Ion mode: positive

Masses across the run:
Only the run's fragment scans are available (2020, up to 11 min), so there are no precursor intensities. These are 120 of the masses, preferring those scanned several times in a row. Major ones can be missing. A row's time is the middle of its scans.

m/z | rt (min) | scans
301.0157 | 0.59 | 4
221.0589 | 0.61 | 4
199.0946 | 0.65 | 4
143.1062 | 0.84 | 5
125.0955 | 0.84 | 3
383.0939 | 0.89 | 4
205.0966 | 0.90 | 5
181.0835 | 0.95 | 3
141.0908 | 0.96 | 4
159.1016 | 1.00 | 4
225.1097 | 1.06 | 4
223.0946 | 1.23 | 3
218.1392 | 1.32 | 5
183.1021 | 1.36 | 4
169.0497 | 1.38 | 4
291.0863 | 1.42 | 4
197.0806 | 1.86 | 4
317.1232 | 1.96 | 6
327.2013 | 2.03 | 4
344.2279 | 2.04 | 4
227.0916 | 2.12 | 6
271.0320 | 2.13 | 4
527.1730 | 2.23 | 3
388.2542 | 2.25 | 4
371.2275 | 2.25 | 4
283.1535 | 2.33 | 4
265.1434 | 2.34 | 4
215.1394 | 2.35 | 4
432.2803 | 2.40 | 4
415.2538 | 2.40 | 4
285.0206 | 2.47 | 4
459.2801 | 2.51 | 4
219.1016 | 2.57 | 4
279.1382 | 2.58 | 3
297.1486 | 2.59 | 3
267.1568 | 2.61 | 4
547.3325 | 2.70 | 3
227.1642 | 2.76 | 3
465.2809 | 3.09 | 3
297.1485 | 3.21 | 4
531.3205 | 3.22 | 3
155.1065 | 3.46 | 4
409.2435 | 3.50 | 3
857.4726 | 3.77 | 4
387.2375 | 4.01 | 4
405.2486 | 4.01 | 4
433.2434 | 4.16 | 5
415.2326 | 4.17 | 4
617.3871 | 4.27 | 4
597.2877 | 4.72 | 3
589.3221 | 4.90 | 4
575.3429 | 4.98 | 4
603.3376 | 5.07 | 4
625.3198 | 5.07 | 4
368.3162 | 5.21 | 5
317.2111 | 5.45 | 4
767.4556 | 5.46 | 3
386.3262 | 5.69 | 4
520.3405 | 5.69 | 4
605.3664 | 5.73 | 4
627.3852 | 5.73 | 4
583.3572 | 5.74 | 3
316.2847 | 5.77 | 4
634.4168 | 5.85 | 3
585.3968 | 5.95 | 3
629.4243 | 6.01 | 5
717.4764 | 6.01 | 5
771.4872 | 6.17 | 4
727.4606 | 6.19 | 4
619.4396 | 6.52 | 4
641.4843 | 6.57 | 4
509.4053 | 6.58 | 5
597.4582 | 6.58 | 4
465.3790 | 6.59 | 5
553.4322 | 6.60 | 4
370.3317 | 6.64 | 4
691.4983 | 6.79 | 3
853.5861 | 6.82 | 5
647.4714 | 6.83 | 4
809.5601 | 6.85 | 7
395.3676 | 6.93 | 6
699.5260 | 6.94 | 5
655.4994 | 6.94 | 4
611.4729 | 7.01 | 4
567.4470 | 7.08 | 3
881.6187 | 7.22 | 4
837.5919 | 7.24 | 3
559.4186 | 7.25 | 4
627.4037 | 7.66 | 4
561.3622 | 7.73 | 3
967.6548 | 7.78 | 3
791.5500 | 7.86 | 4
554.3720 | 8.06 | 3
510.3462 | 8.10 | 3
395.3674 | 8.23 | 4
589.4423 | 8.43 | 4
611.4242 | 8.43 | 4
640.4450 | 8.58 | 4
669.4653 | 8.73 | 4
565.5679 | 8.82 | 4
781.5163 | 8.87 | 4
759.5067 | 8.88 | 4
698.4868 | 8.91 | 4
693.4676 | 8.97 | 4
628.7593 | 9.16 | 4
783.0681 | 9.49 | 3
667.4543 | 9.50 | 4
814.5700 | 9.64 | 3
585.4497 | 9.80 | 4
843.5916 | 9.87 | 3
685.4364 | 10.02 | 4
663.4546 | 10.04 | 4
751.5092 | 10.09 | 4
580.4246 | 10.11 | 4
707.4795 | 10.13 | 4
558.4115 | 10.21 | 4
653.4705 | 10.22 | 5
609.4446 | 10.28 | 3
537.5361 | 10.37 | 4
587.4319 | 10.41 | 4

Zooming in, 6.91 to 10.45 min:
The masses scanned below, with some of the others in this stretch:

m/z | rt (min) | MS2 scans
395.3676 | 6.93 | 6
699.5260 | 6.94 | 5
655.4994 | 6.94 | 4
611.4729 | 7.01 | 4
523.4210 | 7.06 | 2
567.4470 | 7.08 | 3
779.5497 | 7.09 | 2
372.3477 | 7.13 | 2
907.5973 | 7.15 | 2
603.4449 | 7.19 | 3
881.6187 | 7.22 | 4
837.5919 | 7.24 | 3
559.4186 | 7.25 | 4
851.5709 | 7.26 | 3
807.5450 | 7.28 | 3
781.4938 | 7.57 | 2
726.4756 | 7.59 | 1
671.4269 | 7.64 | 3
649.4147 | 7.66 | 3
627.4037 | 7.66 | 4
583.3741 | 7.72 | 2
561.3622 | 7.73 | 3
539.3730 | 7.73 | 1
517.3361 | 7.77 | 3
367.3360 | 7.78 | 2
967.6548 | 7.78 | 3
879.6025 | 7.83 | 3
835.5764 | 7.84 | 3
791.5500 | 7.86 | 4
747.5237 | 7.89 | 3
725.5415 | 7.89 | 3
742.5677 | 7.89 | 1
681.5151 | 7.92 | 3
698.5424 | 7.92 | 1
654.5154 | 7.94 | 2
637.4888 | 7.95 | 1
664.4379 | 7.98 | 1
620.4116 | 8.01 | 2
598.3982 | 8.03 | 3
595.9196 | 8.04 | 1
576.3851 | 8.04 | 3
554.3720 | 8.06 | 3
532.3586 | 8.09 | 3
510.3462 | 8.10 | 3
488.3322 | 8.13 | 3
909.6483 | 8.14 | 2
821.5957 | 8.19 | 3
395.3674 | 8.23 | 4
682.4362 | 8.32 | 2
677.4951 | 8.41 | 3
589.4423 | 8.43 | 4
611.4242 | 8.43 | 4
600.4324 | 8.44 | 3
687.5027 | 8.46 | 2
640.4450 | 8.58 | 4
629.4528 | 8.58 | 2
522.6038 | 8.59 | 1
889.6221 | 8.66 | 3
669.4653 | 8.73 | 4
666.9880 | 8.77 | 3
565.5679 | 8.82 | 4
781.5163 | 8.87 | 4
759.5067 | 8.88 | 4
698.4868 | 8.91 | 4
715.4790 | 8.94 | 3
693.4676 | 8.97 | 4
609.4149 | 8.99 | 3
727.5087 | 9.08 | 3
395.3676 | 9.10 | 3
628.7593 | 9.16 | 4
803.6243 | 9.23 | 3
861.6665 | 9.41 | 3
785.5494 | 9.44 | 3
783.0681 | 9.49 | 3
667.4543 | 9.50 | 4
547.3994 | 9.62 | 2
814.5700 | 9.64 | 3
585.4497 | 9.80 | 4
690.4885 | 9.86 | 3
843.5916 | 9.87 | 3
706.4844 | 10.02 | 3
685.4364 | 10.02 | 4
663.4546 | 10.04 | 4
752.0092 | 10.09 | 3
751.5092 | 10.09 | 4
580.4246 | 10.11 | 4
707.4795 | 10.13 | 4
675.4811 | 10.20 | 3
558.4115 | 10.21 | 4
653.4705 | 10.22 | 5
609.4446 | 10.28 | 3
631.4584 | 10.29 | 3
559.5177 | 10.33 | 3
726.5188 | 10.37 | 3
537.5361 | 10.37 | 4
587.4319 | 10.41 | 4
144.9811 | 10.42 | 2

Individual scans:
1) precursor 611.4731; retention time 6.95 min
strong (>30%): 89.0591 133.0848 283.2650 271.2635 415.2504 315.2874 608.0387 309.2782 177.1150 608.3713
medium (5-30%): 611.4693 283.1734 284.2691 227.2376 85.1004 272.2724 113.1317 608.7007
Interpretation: Best ion formula, uncertain: C32H67O10+. This scan alone may not settle the call.

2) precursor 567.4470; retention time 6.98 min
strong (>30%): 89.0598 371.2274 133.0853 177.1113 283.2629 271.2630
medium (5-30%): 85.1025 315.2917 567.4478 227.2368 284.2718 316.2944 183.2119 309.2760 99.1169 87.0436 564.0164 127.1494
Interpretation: Likely formula C30H62O9 ([M+H]+, ion C30H63O9+).
Chance of each structure for C30H62O9 [M+H]+:
CCCCCCCCCCCCCCOCCOCCOCCOCCOCCOCCOCCOCCO (0.43)
other (0.57)
Peak formulas, by exact mass:
87.0436 C4H7O2+
89.0598 C4H9O2+
99.1169 C7H15+
133.0853 C6H13O3+
177.1113 C8H17O4+
227.2368 C15H31O+
271.2630 C17H35O2+
283.2629 C18H35O2+
371.2274 C16H35O9+
567.4478 C30H63O9+ (precursor)

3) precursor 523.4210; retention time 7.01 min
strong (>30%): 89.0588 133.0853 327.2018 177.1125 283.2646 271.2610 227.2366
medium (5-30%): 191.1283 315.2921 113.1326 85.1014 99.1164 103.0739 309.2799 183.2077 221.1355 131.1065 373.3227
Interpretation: Likely formula C28H58O8 ([M+H]+, ion C28H59O8+). Likely class: Organooxygen compounds.
Chance of each structure for C28H58O8 [M+H]+:
CCCCCCCCCCCCOCC(C)OCC(C)OCCOCCOCCOCCOCCO (0.39)
other (0.61)
Peak formulas, by exact mass:
85.1014 C6H13+
99.1164 C7H15+
113.1326 C8H17+
131.1065 C7H15O2+
191.1283 C9H19O4+
227.2366 C15H31O+
327.2018 C14H31O8+

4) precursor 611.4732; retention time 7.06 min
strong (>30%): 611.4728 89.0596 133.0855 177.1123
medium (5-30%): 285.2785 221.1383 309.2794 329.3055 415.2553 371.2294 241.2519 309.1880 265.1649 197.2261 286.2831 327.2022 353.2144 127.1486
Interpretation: Likely CCCCCCCCCCCCCCOCCOCCOCCOCCOCCOCCOCCOCCOCCO or a close isomer (C32H66O10, [M+H]+). Likely class: Organooxygen compounds.
Peak formulas, by exact mass:
89.0596 C4H9O2+
127.1486 C9H19+
133.0855 C6H13O3+
177.1123 C8H17O4+
197.2261 C14H29+
221.1383 C10H21O5+
241.2519 C16H33O+
265.1649 C12H25O6+
285.2785 C18H37O2+
309.2794 C20H37O2+
327.2022 C14H31O8+
329.3055 C20H41O3+
415.2553 C18H39O10+
611.4728 C32H67O10+ (precursor)

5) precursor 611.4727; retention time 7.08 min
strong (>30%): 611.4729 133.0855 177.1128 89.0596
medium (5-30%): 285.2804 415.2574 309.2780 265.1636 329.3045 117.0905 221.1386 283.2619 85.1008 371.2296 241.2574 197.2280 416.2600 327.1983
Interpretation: Likely CCCCCCCCCCCCCCOCCOCCOCCOCCOCCOCCOCCOCCOCCO or a close isomer (C32H66O10, [M+H]+). Likely class: Organooxygen compounds.
Peak formulas, by exact mass:
85.1008 C6H13+
89.0596 C4H9O2+
117.0905 C6H13O2+
133.0855 C6H13O3+
177.1128 C8H17O4+
221.1386 C10H21O5+
265.1636 C12H25O6+
283.2619 C18H35O2+
309.2780 C20H37O2+
329.3045 C20H41O3+
611.4729 C32H67O10+ (precursor)

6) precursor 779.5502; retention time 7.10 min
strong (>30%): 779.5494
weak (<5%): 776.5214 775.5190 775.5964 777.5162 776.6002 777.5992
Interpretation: Best ion formula, uncertain: C39H80NaO13+. This ion alone may not settle the call.

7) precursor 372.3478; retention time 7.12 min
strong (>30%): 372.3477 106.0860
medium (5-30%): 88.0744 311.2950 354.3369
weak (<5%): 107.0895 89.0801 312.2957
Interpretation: Tentatively N,N-bis(2-hydroxyethyl)octadecanamide, CCCCCCCCCCCCCCCCCC(=O)N(CCO)CCO or a related isomer (C22H45NO3, [M+H]+). Likely class: Fatty Acyls. This scan alone may not settle the call.
Peak formulas, by exact mass:
106.0860 C4H12NO2+
311.2950 C20H39O2+ (C2H7NO lost)
354.3369 C22H44NO2+ (H2O lost)
372.3477 C22H46NO3+ (precursor)

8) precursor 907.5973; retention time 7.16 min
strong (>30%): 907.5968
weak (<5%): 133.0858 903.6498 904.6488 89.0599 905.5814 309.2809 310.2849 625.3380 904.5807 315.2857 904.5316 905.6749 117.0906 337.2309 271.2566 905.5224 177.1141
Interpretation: Fragments with one fitting formula: 133.0858 C6H13O3+, 89.0599 C4H9O2+. Possible markers: 133.0858 (polyethylene glycol unit), 89.0599 (polyethylene glycol unit). No formula scored well. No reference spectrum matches.

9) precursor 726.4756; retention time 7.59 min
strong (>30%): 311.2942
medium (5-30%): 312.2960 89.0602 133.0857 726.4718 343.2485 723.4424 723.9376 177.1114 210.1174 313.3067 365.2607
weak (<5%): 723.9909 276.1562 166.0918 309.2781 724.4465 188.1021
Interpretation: Fragments with one fitting formula: 133.0857 C6H13O3+, 89.0602 C4H9O2+. Possible markers: 89.0602 (polyethylene glycol unit). No formula scored well. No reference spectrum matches.

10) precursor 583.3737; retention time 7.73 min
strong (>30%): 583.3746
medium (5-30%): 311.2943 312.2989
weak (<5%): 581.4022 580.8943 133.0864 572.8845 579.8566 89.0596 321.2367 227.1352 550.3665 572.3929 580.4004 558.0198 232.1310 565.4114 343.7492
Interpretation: Fragments with one fitting formula: 133.0864 C6H13O3+, 89.0596 C4H9O2+. No formula scored well. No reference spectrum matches.

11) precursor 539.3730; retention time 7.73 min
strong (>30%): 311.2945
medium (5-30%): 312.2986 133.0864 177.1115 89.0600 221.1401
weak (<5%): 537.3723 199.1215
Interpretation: Fragments with one fitting formula: 133.0864 C6H13O3+, 89.0600 C4H9O2+. No formula scored well. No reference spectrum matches.

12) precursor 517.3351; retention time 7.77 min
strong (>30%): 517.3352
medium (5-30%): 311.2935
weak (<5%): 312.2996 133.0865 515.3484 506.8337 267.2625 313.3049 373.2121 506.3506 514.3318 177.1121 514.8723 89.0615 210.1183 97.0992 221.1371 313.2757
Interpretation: Best ion formula, uncertain: C27H49O9+. This scan alone may not settle the call.
Peak formulas, by exact mass:
133.0865 C6H13O3+
177.1121 C8H17O4+
221.1371 C10H21O5+
311.2935 C20H39O2+
517.3352 C27H49O9+ (precursor)

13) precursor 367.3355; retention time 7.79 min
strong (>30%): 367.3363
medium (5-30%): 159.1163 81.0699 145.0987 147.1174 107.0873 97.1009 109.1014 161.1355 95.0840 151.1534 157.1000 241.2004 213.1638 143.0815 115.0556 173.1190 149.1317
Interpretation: Composition C27H43+; not identified further.

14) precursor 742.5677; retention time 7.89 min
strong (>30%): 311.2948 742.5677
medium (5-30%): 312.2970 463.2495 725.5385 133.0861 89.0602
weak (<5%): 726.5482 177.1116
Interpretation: Tentatively CCCCCCCCCCCCCCCCCC(=O)OCCOCCOCCOCCOCCOCCOCCOCCOCCOCCO or a related isomer (C38H76O12, [M+NH4]+). Likely class: Fatty Acyls.
Peak formulas, by exact mass:
89.0602 C4H9O2+
133.0861 C6H13O3+
311.2948 C20H39O2+
725.5385 C38H77O12+ (NH3 lost)
742.5677 C38H80NO12+ (precursor)

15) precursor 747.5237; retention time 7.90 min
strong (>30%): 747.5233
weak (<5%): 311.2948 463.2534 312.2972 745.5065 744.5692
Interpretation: Comes out with scan 14, and together they fit one molecule, C38H76O12, as [M+NH4]+ there and [M+Na]+ here. The ion is then C38H76NaO12+.

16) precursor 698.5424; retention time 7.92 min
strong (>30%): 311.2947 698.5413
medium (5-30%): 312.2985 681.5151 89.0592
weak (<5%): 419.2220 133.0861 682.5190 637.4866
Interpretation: Likely CCCCCCCCCCCCCCCCCC(=O)OCCOCCOCCOCCOCCOCCOCCOCCOCCO or a close isomer (C36H72O11, [M+NH4]+). Likely class: Fatty Acyls.
Peak formulas, by exact mass:
89.0592 C4H9O2+
133.0861 C6H13O3+
311.2947 C20H39O2+
637.4866 C34H69O10+ (C2H7NO lost)
681.5151 C36H73O11+ (NH3 lost)
698.5413 C36H76NO11+ (precursor)

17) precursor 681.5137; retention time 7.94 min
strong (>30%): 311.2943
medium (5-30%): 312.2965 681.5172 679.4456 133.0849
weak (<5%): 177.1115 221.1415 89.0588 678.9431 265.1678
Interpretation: Elutes with scan 16, and together they fit one molecule, C36H72O11, as [M+NH4]+ there and [M+H]+ here. The ion is then C36H73O11+.
Chance of each structure for C36H72O11 [M+H]+:
CCCCCCCCCCCCCCCCCC(=O)OCCOCCOCCOCCOCCOCCOCCOCCOCCO (0.28)
other (0.72)
Peak formulas, by exact mass:
133.0849 C6H13O3+
177.1115 C8H17O4+
311.2943 C20H39O2+
681.5172 C36H73O11+ (precursor)

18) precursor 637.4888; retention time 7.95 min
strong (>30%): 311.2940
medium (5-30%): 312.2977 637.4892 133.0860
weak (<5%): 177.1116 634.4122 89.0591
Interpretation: Tentatively CCCCCCCCCCCCCCCCCC(=O)OCCOCCOCCOCCOCCOCCOCCOCCO or a related isomer (C34H68O10, [M+H]+). Likely class: Fatty Acyls.
Peak formulas, by exact mass:
311.2940 C20H39O2+
637.4892 C34H69O10+ (precursor)

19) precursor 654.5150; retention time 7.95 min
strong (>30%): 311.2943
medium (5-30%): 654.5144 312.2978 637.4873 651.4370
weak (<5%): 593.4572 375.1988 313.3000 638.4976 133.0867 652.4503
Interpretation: Elutes with scan 18, and together they fit one molecule, C34H68O10, as [M+H]+ there and [M+NH4]+ here. Likely CCCCCCCCCCCCCCCCCC(=O)OCCOCCOCCOCCOCCOCCOCCOCCO or a close isomer (C34H68O10, [M+NH4]+). Likely class: Fatty Acyls.
Peak formulas, by exact mass:
311.2943 C20H39O2+
637.4873 C34H69O10+ (NH3 lost)
654.5144 C34H72NO10+ (precursor)

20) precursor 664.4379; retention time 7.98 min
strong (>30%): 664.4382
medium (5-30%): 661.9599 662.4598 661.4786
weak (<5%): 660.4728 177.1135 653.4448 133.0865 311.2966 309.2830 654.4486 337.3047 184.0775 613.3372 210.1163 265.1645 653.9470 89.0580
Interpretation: Fragments with one fitting formula: 133.0865 C6H13O3+. No formula scored well. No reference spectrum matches.

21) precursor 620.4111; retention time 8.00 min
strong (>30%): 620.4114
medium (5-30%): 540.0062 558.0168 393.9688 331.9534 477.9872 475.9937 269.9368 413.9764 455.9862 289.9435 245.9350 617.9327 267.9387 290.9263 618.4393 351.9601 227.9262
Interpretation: No formula scored well. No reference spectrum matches.

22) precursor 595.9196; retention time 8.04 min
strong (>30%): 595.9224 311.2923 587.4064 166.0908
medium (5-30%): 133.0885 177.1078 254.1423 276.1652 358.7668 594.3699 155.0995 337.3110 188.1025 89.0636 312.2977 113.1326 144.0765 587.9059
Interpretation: Fragments with one fitting formula: 144.0765 C5H10N3O2+, 113.1326 C8H17+. No formula scored well. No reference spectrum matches.

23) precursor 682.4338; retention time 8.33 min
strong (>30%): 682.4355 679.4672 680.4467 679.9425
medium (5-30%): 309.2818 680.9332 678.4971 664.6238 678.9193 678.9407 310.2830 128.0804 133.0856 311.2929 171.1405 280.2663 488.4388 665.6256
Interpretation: Fragments with one fitting formula: 133.0856 C6H13O3+. Possible markers: 133.0856 (polyethylene glycol unit). No formula scored well. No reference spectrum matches.

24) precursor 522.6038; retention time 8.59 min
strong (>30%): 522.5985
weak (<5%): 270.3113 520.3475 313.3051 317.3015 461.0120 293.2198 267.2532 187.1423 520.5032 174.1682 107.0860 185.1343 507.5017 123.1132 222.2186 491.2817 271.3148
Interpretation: Fragments with one fitting formula: 107.0860 C8H11+. No formula scored well. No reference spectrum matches.

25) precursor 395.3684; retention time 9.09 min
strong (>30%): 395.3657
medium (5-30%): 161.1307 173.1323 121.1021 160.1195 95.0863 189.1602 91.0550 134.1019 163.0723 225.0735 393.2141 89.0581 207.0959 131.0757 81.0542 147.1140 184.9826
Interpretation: Best ion formula, uncertain: C29H47+. This scan alone may not settle the call.

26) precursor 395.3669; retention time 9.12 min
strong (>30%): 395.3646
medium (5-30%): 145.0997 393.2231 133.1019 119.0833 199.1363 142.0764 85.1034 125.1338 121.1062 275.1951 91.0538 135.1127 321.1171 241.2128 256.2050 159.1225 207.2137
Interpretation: Composition C29H47+; not identified further. This scan alone may not settle the call.

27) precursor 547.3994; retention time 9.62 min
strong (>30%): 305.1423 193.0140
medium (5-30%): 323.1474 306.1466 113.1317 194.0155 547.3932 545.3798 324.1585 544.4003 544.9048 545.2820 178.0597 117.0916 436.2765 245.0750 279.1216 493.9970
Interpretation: Likely formula C33H54O6 ([M+H]+, ion C33H55O6+).

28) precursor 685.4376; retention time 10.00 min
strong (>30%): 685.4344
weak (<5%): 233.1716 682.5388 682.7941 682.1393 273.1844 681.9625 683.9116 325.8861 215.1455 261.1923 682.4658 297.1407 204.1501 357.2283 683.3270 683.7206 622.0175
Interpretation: Composition C42H63NaO4P+; not identified further. This ion alone may not settle the call.

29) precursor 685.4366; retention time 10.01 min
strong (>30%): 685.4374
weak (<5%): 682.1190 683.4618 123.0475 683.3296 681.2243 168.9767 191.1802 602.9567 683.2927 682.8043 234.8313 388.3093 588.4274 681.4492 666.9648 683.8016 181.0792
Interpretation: Composition C42H63NaO4P+; not identified further. This ion alone may not settle the call.

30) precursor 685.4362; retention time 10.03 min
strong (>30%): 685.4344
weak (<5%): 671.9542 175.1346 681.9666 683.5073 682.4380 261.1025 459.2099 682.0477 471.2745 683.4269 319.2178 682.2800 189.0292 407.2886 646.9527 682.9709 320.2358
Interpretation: Composition C42H63NaO4P+; not identified further. This ion alone may not settle the call.

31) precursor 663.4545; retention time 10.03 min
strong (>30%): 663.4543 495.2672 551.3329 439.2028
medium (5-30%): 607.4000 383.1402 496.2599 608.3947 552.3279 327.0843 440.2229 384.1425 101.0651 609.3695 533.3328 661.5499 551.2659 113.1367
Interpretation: Composition C42H64O4P+; not identified further. This scan alone may not settle the call.

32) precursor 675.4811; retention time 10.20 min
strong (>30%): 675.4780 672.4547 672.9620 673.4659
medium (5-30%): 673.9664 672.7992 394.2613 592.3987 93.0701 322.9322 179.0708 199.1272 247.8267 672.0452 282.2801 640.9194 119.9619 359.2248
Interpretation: Best ion formula, uncertain: C38H68NaO8+.

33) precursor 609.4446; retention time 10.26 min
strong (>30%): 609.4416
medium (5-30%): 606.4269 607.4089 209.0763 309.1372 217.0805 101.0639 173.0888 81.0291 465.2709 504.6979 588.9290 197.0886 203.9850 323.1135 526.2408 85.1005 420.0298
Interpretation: Fragments with one fitting formula: 85.1005 C6H13+. No formula scored well. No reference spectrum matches.

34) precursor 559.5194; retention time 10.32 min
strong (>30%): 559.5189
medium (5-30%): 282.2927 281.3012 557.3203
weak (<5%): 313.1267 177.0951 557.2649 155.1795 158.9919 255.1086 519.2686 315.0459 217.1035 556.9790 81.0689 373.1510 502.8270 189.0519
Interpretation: Best ion formula, uncertain: C34H68N2NaO2+. This ion alone may not settle the call.

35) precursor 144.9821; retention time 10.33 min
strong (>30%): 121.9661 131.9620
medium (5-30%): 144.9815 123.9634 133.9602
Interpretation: Reads as inorganic or metal-containing ion.

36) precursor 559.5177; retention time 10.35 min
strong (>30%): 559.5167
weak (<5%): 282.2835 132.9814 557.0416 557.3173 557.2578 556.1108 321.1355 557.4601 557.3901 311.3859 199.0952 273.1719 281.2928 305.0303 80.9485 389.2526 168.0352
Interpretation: Best ion formula, uncertain: C34H68N2NaO2+. This ion alone may not settle the call.

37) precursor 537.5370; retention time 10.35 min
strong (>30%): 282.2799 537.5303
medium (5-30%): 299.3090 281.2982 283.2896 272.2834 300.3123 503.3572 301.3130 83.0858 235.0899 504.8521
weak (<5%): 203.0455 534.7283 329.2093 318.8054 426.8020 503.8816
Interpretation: Best ion formula, uncertain: C34H69N2O2+. This scan alone may not settle the call.
Chance of each structure for C34H68N2O2 [M+H]+:
N-[2-(hexadecanoylamino)ethyl]hexadecanamide, CCCCCCCCCCCCCCCC(=O)NCCNC(=O)CCCCCCCCCCCCCCC (0.22)
2-hexyl-N-[2-(2-hexyldecanoylamino)ethyl]decanamide, CCCCCCCCC(CCCCCC)C(=O)NCCNC(=O)C(CCCCCC)CCCCCCCC (0.05)
other (0.73)
Peak formulas, by exact mass:
83.0858 C6H11+
282.2799 C18H36NO+
537.5303 C34H69N2O2+ (precursor)

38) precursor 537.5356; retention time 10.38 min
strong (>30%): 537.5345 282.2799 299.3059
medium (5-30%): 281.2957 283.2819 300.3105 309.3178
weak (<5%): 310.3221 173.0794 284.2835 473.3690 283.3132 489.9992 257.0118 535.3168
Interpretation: Tentatively N-[2-(hexadecanoylamino)ethyl]hexadecanamide, CCCCCCCCCCCCCCCC(=O)NCCNC(=O)CCCCCCCCCCCCCCC or a related isomer (C34H68N2O2, [M+H]+). This scan alone may not settle the call.
Peak formulas, by exact mass:
281.2957 C18H37N2+
282.2799 C18H36NO+
299.3059 C18H39N2O+
537.5345 C34H69N2O2+ (precursor)

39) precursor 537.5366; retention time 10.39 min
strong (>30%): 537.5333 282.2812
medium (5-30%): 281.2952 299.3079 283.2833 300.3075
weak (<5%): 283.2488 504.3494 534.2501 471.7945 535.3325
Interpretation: Best ion formula, uncertain: C34H69N2O2+. This scan alone may not settle the call.

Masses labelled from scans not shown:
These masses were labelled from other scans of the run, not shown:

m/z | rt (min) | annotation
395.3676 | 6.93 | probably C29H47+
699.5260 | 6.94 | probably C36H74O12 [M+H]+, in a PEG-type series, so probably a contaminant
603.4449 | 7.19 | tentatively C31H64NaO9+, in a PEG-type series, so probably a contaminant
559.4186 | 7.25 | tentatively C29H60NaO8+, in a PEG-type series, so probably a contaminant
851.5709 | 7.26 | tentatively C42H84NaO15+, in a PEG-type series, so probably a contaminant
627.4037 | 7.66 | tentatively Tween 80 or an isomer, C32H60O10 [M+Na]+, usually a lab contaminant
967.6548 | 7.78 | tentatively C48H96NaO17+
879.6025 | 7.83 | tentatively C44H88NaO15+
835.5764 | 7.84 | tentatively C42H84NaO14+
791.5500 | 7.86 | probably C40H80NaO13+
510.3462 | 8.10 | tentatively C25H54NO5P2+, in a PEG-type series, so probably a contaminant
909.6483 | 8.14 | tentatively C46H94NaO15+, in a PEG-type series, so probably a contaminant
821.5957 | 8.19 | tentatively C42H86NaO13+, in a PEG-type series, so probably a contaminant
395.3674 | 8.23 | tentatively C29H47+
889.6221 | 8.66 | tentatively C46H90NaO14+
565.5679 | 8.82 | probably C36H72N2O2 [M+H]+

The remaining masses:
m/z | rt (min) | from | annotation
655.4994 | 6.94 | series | likely an ethoxylated polymer, in a series with steps of C2H4O
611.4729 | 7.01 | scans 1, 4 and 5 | likely CCCCCCCCCCCCCCOCCOCCOCCOCCOCCOCCOCCOCCOCCO or an isomer, C32H66O10 [M+H]+, usually a lab contaminant
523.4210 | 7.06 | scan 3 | probably C28H58O8 [M+H]+, in a PEG-type series, so probably a contaminant
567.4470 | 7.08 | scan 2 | probably C30H62O9 [M+H]+, in a PEG-type series, so probably a contaminant
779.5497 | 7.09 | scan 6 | tentatively C39H80NaO13+, in a PEG-type series, so probably a contaminant
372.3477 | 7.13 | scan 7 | tentatively N,N-bis(2-hydroxyethyl)octadecanamide or an isomer, C22H45NO3 [M+H]+, usually a lab contaminant
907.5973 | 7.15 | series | likely an ethoxylated polymer, in a series with steps of C2H4O
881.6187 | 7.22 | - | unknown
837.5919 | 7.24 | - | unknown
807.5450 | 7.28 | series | likely an ethoxylated polymer, in a series with steps of C2H4O
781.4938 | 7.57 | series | likely an ethoxylated polymer, in a series with steps of C2H4O
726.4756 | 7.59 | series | likely an ethoxylated polymer, in a series with steps of C2H4O
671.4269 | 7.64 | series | likely an ethoxylated polymer, in a series with steps of C2H4O
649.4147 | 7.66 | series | likely an ethoxylated polymer, in a series with steps of C2H4O
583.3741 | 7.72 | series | likely an ethoxylated polymer, in a series with steps of C2H4O
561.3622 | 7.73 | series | likely an ethoxylated polymer, in a series with steps of C2H4O
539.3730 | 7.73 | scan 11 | unknown
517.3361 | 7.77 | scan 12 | tentatively C27H49O9+, in a PEG-type series, so probably a contaminant
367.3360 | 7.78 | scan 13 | probably C27H43+
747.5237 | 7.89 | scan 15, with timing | probably [M+Na]+ of the molecule that gives 742.5677 (C38H76O12), usually a lab contaminant
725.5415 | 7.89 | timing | probably [M+H]+ of the molecule that gives 742.5677 (C38H76O12), usually a lab contaminant
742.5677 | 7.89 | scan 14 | tentatively CCCCCCCCCCCCCCCCCC(=O)OCCOCCOCCOCCOCCOCCOCCOCCOCCOCCO or an isomer, C38H76O12 [M+NH4]+, usually a lab contaminant
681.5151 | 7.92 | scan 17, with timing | probably [M+H]+ of the molecule that gives 698.5424 (C36H72O11), usually a lab contaminant
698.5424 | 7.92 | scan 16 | likely CCCCCCCCCCCCCCCCCC(=O)OCCOCCOCCOCCOCCOCCOCCOCCOCCO or an isomer, C36H72O11 [M+NH4]+, usually a lab contaminant
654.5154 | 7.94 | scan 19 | likely CCCCCCCCCCCCCCCCCC(=O)OCCOCCOCCOCCOCCOCCOCCOCCO or an isomer, C34H68O10 [M+NH4]+, usually a lab contaminant
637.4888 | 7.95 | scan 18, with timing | probably [M+H]+ of the molecule that gives 654.5154 (C34H68O10), usually a lab contaminant
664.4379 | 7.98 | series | likely an ethoxylated polymer, in a series with steps of C2H4O
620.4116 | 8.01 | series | likely an ethoxylated polymer, in a series with steps of C2H4O
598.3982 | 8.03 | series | likely an ethoxylated polymer, in a series with steps of C2H4O
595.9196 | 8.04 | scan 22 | unknown
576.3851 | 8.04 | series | likely an ethoxylated polymer, in a series with steps of C2H4O
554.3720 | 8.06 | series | likely an ethoxylated polymer, in a series with steps of C2H4O
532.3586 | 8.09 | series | likely an ethoxylated polymer, in a series with steps of C2H4O
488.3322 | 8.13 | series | likely an ethoxylated polymer, in a series with steps of C2H4O
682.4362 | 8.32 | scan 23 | unknown
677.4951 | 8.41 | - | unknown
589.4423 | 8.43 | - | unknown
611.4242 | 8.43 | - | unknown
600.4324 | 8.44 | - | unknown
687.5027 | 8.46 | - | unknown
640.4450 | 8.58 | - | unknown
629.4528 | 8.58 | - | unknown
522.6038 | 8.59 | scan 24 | unknown
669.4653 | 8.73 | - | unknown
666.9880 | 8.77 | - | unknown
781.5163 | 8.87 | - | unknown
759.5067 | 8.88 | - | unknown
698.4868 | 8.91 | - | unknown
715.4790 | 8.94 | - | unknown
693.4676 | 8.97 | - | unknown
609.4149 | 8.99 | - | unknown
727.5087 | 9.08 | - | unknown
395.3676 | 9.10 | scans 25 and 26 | tentatively C29H47+
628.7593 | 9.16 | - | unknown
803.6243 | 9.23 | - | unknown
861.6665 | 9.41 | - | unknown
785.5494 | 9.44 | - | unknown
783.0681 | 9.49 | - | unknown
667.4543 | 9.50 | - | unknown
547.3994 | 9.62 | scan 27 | probably C33H54O6 [M+H]+
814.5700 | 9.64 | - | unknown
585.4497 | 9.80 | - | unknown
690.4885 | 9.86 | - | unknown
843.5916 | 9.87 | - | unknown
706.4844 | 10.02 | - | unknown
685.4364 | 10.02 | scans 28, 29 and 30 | probably C42H63NaO4P+
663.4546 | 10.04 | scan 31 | probably C42H64O4P+
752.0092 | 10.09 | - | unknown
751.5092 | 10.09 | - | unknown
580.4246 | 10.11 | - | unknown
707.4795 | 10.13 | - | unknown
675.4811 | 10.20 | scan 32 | tentatively C38H68NaO8+, in a PEG-type series, so probably a contaminant
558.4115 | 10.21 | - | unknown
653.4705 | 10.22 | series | likely an ethoxylated polymer, in a series with steps of C2H4O
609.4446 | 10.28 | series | likely an ethoxylated polymer, in a series with steps of C2H4O
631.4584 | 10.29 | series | likely an ethoxylated polymer, in a series with steps of C2H4O
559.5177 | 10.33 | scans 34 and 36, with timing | probably [M+Na]+ of the molecule that gives 537.5361 (tentatively N-[2-(hexadecanoylamino)ethyl]hexadecanamide or an isomer), usually a lab contaminant
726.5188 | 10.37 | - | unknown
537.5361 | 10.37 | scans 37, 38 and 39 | tentatively N-[2-(hexadecanoylamino)ethyl]hexadecanamide or an isomer, C34H68N2O2 [M+H]+, usually a lab contaminant
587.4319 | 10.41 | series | likely an ethoxylated polymer, in a series with steps of C2H4O
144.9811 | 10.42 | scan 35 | probably an inorganic or metal-containing ion

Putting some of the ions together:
- At 7.89 min, 3 masses probably come from one molecule, tentatively CCCCCCCCCCCCCCCCCC(=O)OCCOCCOCCOCCOCCOCCOCCOCCOCCOCCO or an isomer (C38H76O12), usually a lab contaminant: 742.5677 [M+NH4]+, 725.5415 [M+H]+ and 747.5237 [M+Na]+.
- At 7.92 min, 2 masses probably come from one molecule, likely CCCCCCCCCCCCCCCCCC(=O)OCCOCCOCCOCCOCCOCCOCCOCCOCCO or an isomer (C36H72O11), usually a lab contaminant: 698.5424 [M+NH4]+ and 681.5151 [M+H]+.
- At 7.94 min, 2 masses probably come from one molecule, likely CCCCCCCCCCCCCCCCCC(=O)OCCOCCOCCOCCOCCOCCOCCOCCO or an isomer (C34H68O10), usually a lab contaminant: 654.5154 [M+NH4]+ and 637.4888 [M+H]+.
- At 10.37 min, 2 masses probably come from one molecule, tentatively N-[2-(hexadecanoylamino)ethyl]hexadecanamide or an isomer (C34H68N2O2), usually a lab contaminant: 537.5361 [M+H]+ and 559.5177 [M+Na]+.